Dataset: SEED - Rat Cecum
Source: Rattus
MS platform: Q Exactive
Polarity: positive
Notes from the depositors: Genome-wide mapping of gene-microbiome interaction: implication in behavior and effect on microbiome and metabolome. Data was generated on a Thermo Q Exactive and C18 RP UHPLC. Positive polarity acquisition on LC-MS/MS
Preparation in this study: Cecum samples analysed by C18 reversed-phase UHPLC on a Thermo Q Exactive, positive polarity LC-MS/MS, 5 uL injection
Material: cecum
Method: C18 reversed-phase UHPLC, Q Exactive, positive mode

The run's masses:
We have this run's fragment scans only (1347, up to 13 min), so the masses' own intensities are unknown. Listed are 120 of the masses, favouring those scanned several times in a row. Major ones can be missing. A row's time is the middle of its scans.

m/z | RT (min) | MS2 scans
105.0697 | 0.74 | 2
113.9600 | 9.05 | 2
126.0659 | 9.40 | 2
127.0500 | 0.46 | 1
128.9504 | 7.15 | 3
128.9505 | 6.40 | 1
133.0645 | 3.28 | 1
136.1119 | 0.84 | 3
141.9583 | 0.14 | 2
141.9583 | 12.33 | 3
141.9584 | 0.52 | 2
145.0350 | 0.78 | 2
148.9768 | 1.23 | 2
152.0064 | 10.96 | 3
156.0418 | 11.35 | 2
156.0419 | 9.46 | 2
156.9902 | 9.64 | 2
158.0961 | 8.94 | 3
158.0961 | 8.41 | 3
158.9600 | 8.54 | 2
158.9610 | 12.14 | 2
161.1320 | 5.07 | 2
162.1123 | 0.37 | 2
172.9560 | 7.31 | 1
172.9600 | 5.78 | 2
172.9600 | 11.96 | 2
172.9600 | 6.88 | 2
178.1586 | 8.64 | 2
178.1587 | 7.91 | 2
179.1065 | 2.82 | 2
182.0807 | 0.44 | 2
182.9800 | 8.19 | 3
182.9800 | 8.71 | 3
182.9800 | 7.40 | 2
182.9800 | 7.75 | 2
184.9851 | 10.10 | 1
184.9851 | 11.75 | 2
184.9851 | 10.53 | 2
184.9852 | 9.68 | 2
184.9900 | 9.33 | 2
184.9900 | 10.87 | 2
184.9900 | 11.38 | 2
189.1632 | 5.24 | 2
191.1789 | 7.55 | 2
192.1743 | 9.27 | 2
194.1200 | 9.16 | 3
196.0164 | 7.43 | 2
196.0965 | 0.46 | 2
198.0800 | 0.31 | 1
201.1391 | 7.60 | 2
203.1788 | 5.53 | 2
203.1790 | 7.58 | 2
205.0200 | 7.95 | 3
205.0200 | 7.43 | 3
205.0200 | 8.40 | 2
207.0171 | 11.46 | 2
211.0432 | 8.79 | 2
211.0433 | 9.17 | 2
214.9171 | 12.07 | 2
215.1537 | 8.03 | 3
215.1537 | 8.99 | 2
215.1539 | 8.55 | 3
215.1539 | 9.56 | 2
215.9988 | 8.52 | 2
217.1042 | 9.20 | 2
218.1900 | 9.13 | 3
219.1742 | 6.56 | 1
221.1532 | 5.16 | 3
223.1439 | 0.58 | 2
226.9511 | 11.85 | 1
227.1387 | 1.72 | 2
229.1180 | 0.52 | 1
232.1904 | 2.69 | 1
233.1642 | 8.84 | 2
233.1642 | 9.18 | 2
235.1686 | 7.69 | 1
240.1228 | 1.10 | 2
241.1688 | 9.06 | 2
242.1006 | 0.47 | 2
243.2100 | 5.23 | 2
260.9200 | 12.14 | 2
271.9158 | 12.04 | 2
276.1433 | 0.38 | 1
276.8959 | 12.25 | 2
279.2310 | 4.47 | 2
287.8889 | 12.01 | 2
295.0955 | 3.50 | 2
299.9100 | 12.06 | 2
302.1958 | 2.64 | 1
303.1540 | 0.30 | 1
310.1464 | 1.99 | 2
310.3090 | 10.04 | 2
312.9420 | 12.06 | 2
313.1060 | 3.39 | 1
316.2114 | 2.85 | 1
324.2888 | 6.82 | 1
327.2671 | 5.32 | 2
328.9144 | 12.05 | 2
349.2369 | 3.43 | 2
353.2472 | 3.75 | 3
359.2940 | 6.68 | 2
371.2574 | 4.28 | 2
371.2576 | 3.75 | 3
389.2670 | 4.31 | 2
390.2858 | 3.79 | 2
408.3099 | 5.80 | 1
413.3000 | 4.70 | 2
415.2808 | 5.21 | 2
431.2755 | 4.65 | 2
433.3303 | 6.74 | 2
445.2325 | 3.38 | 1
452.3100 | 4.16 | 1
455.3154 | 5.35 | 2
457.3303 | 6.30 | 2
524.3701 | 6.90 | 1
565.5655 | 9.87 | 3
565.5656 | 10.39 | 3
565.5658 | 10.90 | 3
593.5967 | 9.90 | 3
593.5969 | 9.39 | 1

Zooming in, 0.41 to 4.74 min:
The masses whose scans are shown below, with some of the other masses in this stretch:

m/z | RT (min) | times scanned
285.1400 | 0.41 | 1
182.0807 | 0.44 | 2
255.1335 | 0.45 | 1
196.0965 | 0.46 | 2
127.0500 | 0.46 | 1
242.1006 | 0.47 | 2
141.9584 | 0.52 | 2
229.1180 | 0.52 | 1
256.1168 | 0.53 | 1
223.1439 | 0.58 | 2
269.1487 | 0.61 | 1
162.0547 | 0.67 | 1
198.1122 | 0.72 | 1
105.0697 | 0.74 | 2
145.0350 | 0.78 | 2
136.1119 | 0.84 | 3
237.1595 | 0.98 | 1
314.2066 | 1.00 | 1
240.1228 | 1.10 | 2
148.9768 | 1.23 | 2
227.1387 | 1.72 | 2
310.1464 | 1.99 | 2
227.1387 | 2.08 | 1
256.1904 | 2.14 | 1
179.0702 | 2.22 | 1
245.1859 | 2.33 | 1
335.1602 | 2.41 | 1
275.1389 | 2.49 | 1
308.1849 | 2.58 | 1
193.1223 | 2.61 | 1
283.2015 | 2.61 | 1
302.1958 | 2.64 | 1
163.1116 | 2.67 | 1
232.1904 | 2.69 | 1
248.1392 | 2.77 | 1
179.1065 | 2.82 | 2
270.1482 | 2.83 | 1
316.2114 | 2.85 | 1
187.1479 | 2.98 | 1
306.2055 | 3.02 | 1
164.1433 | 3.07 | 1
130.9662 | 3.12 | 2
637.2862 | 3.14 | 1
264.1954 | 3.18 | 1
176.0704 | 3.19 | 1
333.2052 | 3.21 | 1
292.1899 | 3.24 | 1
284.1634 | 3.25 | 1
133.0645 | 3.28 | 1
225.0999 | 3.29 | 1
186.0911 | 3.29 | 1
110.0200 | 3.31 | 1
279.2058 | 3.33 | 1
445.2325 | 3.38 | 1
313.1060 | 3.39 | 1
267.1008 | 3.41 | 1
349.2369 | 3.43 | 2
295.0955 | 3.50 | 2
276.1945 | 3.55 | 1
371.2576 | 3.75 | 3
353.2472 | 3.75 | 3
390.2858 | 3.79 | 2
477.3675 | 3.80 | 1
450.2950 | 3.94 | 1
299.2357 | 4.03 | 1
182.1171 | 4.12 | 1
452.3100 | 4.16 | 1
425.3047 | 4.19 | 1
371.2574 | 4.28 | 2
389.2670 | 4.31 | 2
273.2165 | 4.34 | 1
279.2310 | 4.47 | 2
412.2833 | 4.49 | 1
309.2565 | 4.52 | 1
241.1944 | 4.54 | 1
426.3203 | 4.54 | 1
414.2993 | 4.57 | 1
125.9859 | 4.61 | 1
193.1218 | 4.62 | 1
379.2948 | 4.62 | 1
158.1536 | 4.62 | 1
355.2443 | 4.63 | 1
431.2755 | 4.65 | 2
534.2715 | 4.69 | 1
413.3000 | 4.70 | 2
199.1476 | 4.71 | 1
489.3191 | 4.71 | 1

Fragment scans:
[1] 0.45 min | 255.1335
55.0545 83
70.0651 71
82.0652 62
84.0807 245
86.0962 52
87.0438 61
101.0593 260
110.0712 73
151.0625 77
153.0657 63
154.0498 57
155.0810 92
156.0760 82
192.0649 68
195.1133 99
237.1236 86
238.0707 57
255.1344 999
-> The ion is C12H19N2O4+. Estimated probability 0.98.
Peak formulas, by exact mass: 255.1344 C12H19N2O4+ precursor | 237.1236 C12H17N2O3+ (H2O lost) | 195.1133 C10H15N2O2+ (C2H4O2 lost) | 192.0649 C10H10NO3+ | 155.0810 C7H11N2O2+ | 154.0498 C7H8NO3+ | 153.0657 C7H9N2O2+ | 151.0625 C8H9NO2+• | 101.0593 C5H9O2+ | 87.0438 C4H7O2+ | 86.0962 C5H12N+ | 84.0807 C5H10N+ | 82.0652 C5H8N+ | 70.0651 C4H8N+ | 55.0545 C4H7+

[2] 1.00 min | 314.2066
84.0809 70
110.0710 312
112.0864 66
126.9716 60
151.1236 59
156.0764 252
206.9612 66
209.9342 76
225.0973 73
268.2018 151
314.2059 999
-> The ion is C15H28N3O4+. Estimated probability 0.98.
Peak formulas, by exact mass: 314.2059 C15H28N3O4+ precursor | 268.2018 C14H26N3O2+ (CH2O2 lost) | 156.0764 C6H10N3O2+ | 151.1236 C9H15N2+ | 112.0864 C5H10N3+ | 110.0710 C5H8N3+ | 84.0809 C5H10N+
Chance of each structure for C15H27N3O4 [M+H]+: 15% CCCCCC(O)C(CCO)n1cnc(CC(N)C(=O)O)c1 (in silico) | 85% other

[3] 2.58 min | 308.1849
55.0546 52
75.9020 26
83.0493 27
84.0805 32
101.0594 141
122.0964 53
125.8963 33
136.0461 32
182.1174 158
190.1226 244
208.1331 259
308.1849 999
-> The ion is C17H26NO4+. Estimated probability 0.98.
Peak formulas, by exact mass: 308.1849 C17H26NO4+ precursor | 208.1331 C12H18NO2+ | 190.1226 C12H16NO+ | 182.1174 C10H16NO2+ | 122.0964 C8H12N+ | 101.0594 C5H9O2+ | 84.0805 C5H10N+ | 83.0493 C5H7O+ | 55.0546 C4H7+

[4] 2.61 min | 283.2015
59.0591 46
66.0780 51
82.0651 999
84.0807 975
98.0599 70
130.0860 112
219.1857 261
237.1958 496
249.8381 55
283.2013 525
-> The ion is C15H27N2O3+. Estimated probability 0.96. Class: Carboxylic acids and derivatives.
Peak formulas, by exact mass: 283.2013 C15H27N2O3+ precursor | 237.1958 C14H25N2O+ (CH2O2 lost) | 219.1857 C14H23N2+ (CH2O2 + H2O lost) | 130.0860 C6H12NO2+ | 98.0599 C5H8NO+ | 84.0807 C5H10N+ | 82.0651 C5H8N+

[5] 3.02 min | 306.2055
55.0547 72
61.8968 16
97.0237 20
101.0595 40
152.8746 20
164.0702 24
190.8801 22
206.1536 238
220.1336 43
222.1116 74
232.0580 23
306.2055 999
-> The ion is C18H28NO3+. Estimated probability 0.97.
Peak formulas, by exact mass: 306.2055 C18H28NO3+ precursor | 222.1116 C12H16NO3+ (C6H12 lost) | 220.1336 C13H18NO2+ (C5H10O lost) | 206.1536 C13H20NO+ | 164.0702 C9H10NO2+ | 101.0595 C5H9O2+ | 55.0547 C4H7+

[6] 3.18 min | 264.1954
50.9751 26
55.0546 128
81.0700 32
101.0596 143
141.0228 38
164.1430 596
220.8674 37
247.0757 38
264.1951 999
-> The ion is C16H26NO2+. Estimated probability 0.99.
Peak formulas, by exact mass: 264.1951 C16H26NO2+ precursor | 164.1430 C11H18N+ | 101.0596 C5H9O2+ | 81.0700 C6H9+ | 55.0546 C4H7+

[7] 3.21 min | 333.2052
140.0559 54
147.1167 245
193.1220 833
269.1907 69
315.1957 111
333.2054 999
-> [M+H]+ of C20H28O4; a weak lead is Marrubiin, CC1CC2OC(=O)C3(C)CCCC(C)(C23)C1(O)CCc1ccoc1 or something close to it. Estimated probability 0.54.
Peak formulas, by exact mass: 333.2054 C20H29O4+ precursor | 315.1957 C20H27O3+ (H2O lost) | 269.1907 C19H25O+ (CH2O2 + H2O lost) | 193.1220 C12H17O2+ | 147.1167 C11H15+
Chance of each structure for C20H28O4 [M+H]+: 49% Marrubiin, CC1CC2OC(=O)C3(C)CCCC(C)(C23)C1(O)CCc1ccoc1 | 23% CC1CCC2C3(C)CCCC2(OC3=O)C1(C)CCC1=CC(=O)OC1 | 4% CC(=CC1CC(C)=CC(=O)O1)CCCC(C)C1=CC(=O)C(C)(C)O1 | 24% other

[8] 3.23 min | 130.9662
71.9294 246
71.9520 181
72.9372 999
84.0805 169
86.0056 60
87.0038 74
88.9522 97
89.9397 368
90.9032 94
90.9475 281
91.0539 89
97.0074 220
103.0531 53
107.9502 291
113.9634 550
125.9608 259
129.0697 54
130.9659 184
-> Reads as inorganic or metal-containing ion. Estimated probability 0.80.

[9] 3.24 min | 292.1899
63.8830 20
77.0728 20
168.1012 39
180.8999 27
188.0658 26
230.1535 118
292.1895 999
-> Ion C17H26NO3+, likely [M+H]+ of C17H25NO3; structure open. Estimated probability 0.73.
Peak formulas, by exact mass: 292.1895 C17H26NO3+ precursor | 230.1535 C15H20NO+ (C2H6O2 lost) | 168.1012 C9H14NO2+

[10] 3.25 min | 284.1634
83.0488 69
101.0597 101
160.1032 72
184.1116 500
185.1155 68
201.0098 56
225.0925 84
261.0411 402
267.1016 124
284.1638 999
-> Ion formula probably C18H22NO2+.

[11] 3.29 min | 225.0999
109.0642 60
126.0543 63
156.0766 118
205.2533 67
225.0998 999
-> Ion formula probably C12H14N2NaO+. Another ion of the same compound would help confirm this.

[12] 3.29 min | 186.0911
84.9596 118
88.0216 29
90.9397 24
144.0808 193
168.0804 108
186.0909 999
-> Ion C12H12NO+, likely [M+H]+ of C12H11NO; structure open. Estimated probability 0.88.
Peak formulas, by exact mass: 186.0909 C12H12NO+ precursor | 168.0804 C12H10N+ (H2O lost) | 144.0808 C10H10N+ (C2H2O lost)
Chance of each structure for C12H11NO [M+H]+: 6% N-acetyl-2-naphthylamine, CC(=O)Nc1ccc2ccccc2c1 | 5% N-naphthalen-1-ylacetamide, CC(=O)Nc1cccc2ccccc12 | 89% other

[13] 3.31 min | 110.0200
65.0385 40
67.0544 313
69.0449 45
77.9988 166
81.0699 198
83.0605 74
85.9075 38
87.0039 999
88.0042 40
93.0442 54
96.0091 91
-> Reads as inorganic or metal-containing ion. This scan alone may not settle the call. Estimated probability 0.90.

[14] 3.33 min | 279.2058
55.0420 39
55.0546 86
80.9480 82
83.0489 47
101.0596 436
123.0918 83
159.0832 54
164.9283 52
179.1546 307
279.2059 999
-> Ion formula probably C16H27N2O2+. Estimated probability 0.87.
Peak formulas, by exact mass: 279.2059 C16H27N2O2+ precursor | 179.1546 C11H19N2+ | 123.0918 C7H11N2+ | 101.0596 C5H9O2+ | 83.0489 C5H7O+ | 55.0546 C4H7+

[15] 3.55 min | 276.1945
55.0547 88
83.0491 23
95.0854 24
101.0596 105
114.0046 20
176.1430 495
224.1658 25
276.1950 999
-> The ion is C17H26NO2+. Estimated probability 0.99.
Peak formulas, by exact mass: 276.1950 C17H26NO2+ precursor | 176.1430 C12H18N+ | 101.0596 C5H9O2+ | 95.0854 C7H11+ | 83.0491 C5H7O+ | 55.0547 C4H7+

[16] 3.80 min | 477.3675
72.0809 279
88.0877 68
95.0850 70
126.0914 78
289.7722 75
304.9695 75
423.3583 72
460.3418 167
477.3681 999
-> The ion is C28H49N2O4+. Estimated probability 0.99. Class: Steroids and steroid derivatives.
Peak formulas, by exact mass: 477.3681 C28H49N2O4+ precursor | 460.3418 C28H46NO4+ (NH3 lost) | 423.3583 C25H47N2O3+ (C3H2O lost) | 126.0914 C7H12NO+ | 95.0850 C7H11+ | 72.0809 C4H10N+

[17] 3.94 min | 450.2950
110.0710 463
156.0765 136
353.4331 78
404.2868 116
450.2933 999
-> Ion C24H40N3O5+, likely [M+H]+ of C24H39N3O5; structure open. Estimated probability 0.98. Class: Carboxylic acids and derivatives.
Peak formulas, by exact mass: 450.2933 C24H40N3O5+ precursor | 156.0765 C6H10N3O2+ | 110.0710 C5H8N3+

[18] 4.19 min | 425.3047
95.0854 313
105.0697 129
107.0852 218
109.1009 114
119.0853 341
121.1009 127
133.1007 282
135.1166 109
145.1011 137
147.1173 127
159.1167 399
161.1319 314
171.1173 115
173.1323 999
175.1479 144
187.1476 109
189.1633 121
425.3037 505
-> The ion is C28H41O3+. Estimated probability 1.00.
Peak formulas, by exact mass: 425.3037 C28H41O3+ precursor | 189.1633 C14H21+ | 187.1476 C14H19+ | 175.1479 C13H19+ | 173.1323 C13H17+ | 171.1173 C13H15+ | 161.1319 C12H17+ | 159.1167 C12H15+ | 147.1173 C11H15+ | 145.1011 C11H13+ | 135.1166 C10H15+ | 133.1007 C10H13+ | 121.1009 C9H13+ | 119.0853 C9H11+ | 109.1009 C8H13+ | 107.0852 C8H11+ | 105.0697 C8H9+ | 95.0854 C7H11+

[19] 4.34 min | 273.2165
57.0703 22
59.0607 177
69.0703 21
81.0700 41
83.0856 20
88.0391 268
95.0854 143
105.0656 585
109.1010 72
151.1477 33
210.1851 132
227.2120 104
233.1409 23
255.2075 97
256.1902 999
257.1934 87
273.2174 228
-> Ion C14H29N2O3+, likely [M+H]+ of C14H28N2O3; structure open. Estimated probability 0.99. Class: Carboxylic acids and derivatives.
Peak formulas, by exact mass: 273.2174 C14H29N2O3+ precursor | 256.1902 C14H26NO3+ (NH3 lost) | 227.2120 C13H27N2O+ (CH2O2 lost) | 210.1851 C13H24NO+ (CH5NO2 lost) | 109.1010 C8H13+ | 105.0656 C3H9N2O2+ | 95.0854 C7H11+ | 88.0391 C3H6NO2+ | 81.0700 C6H9+ | 59.0607 C2H7N2+

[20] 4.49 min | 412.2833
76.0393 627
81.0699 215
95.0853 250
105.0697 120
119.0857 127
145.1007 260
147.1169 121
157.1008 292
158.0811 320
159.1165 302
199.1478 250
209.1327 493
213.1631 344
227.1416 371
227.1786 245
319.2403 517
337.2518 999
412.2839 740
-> Ion C26H38NO3+, likely [M+H-2H2O]+ of C26H41NO5; structure open. Estimated probability 0.89. Class: Steroids and steroid derivatives.
Peak formulas, by exact mass: 412.2839 C26H38NO3+ precursor | 337.2518 C24H33O+ (C2H5NO2 lost) | 319.2403 C24H31+ (C2H7NO3 lost) | 227.1786 C17H23+ | 227.1416 C16H19O+ | 213.1631 C16H21+ | 209.1327 C16H17+ | 199.1478 C15H19+ | 159.1165 C12H15+ | 158.0811 C7H12NO3+ | 157.1008 C12H13+ | 147.1169 C11H15+ | 145.1007 C11H13+ | 119.0857 C9H11+ | 105.0697 C8H9+ | 95.0853 C7H11+ | 81.0699 C6H9+ | 76.0393 C2H6NO2+

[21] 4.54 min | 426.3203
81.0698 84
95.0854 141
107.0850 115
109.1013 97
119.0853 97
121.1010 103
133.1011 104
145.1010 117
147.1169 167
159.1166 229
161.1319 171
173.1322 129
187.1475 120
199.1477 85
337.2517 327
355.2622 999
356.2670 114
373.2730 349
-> Likely Muricholic acid, CC(CCC(=O)O)C1CCC2C3C(O)C(O)C4CC(O)CCC4(C)C3CCC12C (C24H40O5, [M+NH4]+). Estimated probability 0.73. Class: Steroids and steroid derivatives.
Peak formulas, by exact mass: 373.2730 C24H37O3+ (2 H2O + NH3 lost) | 355.2622 C24H35O2+ | 337.2517 C24H33O+ | 199.1477 C15H19+ | 187.1475 C14H19+ | 173.1322 C13H17+ | 161.1319 C12H17+ | 159.1166 C12H15+ | 147.1169 C11H15+ | 145.1010 C11H13+ | 133.1011 C10H13+ | 121.1010 C9H13+ | 119.0853 C9H11+ | 109.1013 C8H13+ | 107.0850 C8H11+ | 95.0854 C7H11+ | 81.0698 C6H9+
Chance of each structure for C24H40O5 [M+NH4]+: 73% Muricholic acid, CC(CCC(=O)O)C1CCC2C3C(O)C(O)C4CC(O)CCC4(C)C3CCC12C | 5% CC(CCC(=O)O)C1CCC2C3C(O)CC4CC(O)CCC4(C)C3C(O)CC12C | 22% other

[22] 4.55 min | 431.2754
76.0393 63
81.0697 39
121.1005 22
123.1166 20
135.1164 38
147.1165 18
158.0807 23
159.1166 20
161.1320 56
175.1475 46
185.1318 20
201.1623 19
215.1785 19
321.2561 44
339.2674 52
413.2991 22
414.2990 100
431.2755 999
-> Ion formula probably C24H40NaO5+. Estimated probability 0.89.
Peak formulas, by exact mass: 431.2755 C24H40NaO5+ precursor | 339.2674 C24H35O+ | 215.1785 C16H23+ | 185.1318 C14H17+ | 175.1475 C13H19+ | 161.1320 C12H17+ | 159.1166 C12H15+ | 147.1165 C11H15+ | 135.1164 C10H15+ | 123.1166 C9H15+ | 121.1005 C9H13+ | 81.0697 C6H9+

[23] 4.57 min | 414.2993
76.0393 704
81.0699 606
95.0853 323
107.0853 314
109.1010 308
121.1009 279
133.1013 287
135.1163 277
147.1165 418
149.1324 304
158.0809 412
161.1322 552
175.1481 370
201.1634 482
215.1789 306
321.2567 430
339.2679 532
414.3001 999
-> The ion is C26H40NO3+. Estimated probability 1.00. Class: Steroids and steroid derivatives.
Peak formulas, by exact mass: 414.3001 C26H40NO3+ precursor | 339.2679 C24H35O+ (C2H5NO2 lost) | 321.2567 C24H33+ (C2H7NO3 lost) | 215.1789 C16H23+ | 201.1634 C15H21+ | 175.1481 C13H19+ | 161.1322 C12H17+ | 158.0809 C7H12NO3+ | 149.1324 C11H17+ | 147.1165 C11H15+ | 135.1163 C10H15+ | 133.1013 C10H13+ | 121.1009 C9H13+ | 109.1010 C8H13+ | 107.0853 C8H11+ | 95.0853 C7H11+ | 81.0699 C6H9+ | 76.0393 C2H6NO2+

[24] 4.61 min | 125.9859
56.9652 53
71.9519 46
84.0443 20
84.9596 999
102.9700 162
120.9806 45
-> Probably not a sample metabolite as such: calcium adduct ion, CaC3H4NO2+. Estimated probability 0.65.

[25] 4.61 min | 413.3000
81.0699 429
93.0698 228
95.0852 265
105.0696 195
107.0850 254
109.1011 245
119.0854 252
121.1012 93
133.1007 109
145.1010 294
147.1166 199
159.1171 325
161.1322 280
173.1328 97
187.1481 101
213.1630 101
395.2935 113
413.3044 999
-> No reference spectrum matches. Candidate ion formulas, none certain: C25H42NaO3+ 0.14. Low-mass fragments fit 173.1328 C13H17+, 161.1322 C12H17+, 159.1171 C12H15+, 147.1166 C11H15+, 145.1010 C11H13+, 133.1007 C10H13+, 121.1012 C9H13+, 119.0854 C9H11+, 109.1011 C8H13+, 107.0850 C8H11+, 105.0696 C8H9+, 95.0852 C7H11+, 93.0698 C7H9+, 81.0699 C6H9+.

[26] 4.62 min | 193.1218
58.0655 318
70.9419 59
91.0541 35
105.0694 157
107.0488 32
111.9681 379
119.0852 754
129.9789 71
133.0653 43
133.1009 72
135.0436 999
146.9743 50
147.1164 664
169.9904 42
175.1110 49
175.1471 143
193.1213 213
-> Ion C12H17O2+, likely [M+H]+ of C12H16O2; structure open. Estimated probability 0.86.
Peak formulas, by exact mass: 193.1213 C12H17O2+ precursor | 175.1110 C12H15O+ (H2O lost) | 147.1164 C11H15+ (CH2O2 lost) | 135.0436 C8H7O2+ (C4H10 lost) | 133.1009 C10H13+ (C2H4O2 lost) | 133.0653 C9H9O+ (C3H8O lost) | 119.0852 C9H11+ (C3H6O2 lost) | 105.0694 C8H9+ (C4H8O2 lost)

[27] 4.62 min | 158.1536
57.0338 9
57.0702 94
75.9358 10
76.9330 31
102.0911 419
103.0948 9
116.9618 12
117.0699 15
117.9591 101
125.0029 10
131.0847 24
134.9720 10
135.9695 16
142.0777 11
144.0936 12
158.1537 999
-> Ion C9H20NO+, likely [M+H]+ of C9H19NO; structure open. This scan alone may not settle the call. Estimated probability 0.92.
Peak formulas, by exact mass: 158.1537 C9H20NO+ precursor | 102.0911 C5H12NO+ (C4H8 lost) | 57.0702 C4H9+

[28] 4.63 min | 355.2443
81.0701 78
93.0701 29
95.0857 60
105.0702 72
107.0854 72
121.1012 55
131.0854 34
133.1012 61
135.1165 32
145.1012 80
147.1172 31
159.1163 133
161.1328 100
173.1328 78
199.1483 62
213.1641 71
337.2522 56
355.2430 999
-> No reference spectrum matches. Candidate ion formulas, none certain: C18H36NaO5+ 0.09. Low-mass fragments fit 173.1328 C13H17+, 161.1328 C12H17+, 159.1163 C12H15+, 147.1172 C11H15+, 145.1012 C11H13+, 135.1165 C10H15+, 133.1012 C10H13+, 131.0854 C10H11+, 121.1012 C9H13+, 107.0854 C8H11+, 105.0702 C8H9+, 95.0857 C7H11+, 93.0701 C7H9+, 81.0701 C6H9+.

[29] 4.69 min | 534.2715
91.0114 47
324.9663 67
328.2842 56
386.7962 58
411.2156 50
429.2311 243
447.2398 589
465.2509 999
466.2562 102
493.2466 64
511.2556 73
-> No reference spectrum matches. Candidate ion formulas, none certain: C25H44NO9S+ 0.36.

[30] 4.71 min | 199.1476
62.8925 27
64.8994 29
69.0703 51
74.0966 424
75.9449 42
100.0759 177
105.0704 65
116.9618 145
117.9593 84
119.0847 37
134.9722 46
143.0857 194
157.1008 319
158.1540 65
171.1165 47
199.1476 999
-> Ion formula probably C15H19+.

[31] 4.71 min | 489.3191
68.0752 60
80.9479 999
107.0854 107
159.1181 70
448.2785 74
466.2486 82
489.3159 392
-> The ion is C29H45O6+. This scan alone may not settle the call. Much of the strong signal is not assigned to this ion.

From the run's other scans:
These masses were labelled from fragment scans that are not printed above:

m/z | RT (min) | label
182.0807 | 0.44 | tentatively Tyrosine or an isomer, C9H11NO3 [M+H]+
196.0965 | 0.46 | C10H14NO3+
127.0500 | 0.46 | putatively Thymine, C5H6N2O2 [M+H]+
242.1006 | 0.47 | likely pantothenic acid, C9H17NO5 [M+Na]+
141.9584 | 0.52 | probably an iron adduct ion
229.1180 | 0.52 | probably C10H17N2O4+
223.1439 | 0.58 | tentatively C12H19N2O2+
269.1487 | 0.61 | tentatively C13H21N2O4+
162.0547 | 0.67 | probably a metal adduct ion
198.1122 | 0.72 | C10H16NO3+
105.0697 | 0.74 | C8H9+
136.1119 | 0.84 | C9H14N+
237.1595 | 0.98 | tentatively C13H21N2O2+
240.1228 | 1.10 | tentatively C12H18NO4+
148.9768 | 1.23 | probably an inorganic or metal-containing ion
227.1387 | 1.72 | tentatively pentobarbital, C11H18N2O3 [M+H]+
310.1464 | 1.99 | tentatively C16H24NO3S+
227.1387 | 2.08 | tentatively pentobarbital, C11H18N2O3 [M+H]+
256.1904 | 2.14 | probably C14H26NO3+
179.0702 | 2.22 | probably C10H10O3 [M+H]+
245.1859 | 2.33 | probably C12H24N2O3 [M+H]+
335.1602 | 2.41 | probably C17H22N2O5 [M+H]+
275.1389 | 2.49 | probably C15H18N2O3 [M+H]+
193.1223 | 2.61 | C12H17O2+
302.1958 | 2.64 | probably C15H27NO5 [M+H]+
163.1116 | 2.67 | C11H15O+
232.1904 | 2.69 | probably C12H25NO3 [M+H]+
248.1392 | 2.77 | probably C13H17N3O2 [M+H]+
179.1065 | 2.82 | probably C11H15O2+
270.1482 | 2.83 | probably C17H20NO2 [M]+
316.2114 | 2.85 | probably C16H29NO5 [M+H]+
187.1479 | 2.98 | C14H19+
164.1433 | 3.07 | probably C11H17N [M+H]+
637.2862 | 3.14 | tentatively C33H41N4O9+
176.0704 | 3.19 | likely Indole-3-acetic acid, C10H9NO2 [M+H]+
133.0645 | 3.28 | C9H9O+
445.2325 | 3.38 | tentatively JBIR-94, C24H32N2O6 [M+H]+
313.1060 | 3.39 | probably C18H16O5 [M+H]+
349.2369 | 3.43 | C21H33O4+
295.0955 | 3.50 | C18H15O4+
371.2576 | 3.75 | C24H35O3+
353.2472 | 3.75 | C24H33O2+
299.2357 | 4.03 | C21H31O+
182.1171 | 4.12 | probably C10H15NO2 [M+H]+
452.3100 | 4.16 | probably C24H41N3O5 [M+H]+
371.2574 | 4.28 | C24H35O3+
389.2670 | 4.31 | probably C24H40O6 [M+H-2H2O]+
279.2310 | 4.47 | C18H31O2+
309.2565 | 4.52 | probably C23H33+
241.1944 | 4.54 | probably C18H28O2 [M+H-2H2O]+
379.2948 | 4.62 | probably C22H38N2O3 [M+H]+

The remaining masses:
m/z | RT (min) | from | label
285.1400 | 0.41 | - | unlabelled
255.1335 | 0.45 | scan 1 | C12H19N2O4+
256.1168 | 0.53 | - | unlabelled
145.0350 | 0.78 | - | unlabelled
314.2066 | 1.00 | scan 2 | C15H28N3O4+
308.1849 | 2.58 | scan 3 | C17H26NO4+
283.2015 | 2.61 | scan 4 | C15H27N2O3+
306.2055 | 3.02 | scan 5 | C18H28NO3+
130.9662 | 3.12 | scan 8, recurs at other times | probably an inorganic or metal-containing ion (perhaps background, or a peak's tail)
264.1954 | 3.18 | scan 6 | C16H26NO2+
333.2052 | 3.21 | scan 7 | tentatively Marrubiin or an isomer, C20H28O4 [M+H]+
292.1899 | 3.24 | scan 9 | probably C17H25NO3 [M+H]+
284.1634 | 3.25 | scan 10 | tentatively C18H22NO2+
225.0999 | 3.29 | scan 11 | tentatively C12H14N2NaO+
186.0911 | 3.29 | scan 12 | probably C12H11NO [M+H]+
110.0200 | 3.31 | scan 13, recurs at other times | probably an inorganic or metal-containing ion (perhaps background, or a peak's tail)
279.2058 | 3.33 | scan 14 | tentatively C16H27N2O2+
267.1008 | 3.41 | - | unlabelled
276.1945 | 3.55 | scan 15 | C17H26NO2+
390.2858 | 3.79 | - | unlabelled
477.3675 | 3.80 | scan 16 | C28H49N2O4+
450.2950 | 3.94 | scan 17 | probably C24H39N3O5 [M+H]+
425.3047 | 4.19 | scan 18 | C28H41O3+
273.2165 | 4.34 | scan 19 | probably C14H28N2O3 [M+H]+
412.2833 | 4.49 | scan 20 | probably C26H41NO5 [M+H-2H2O]+
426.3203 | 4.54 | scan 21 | likely Muricholic acid, C24H40O5 [M+NH4]+
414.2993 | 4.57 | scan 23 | C26H40NO3+
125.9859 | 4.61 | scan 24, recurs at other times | probably a calcium adduct ion (perhaps background, or a peak's tail)
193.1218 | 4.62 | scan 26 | probably C12H16O2 [M+H]+
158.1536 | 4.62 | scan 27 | probably C9H19NO [M+H]+
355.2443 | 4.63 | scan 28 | unlabelled
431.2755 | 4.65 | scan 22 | tentatively C24H40NaO5+
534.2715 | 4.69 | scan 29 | unlabelled
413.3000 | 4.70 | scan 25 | unlabelled
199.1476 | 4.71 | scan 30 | tentatively C15H19+
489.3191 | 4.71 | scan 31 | probably C29H45O6+ (the spectrum may be mixed)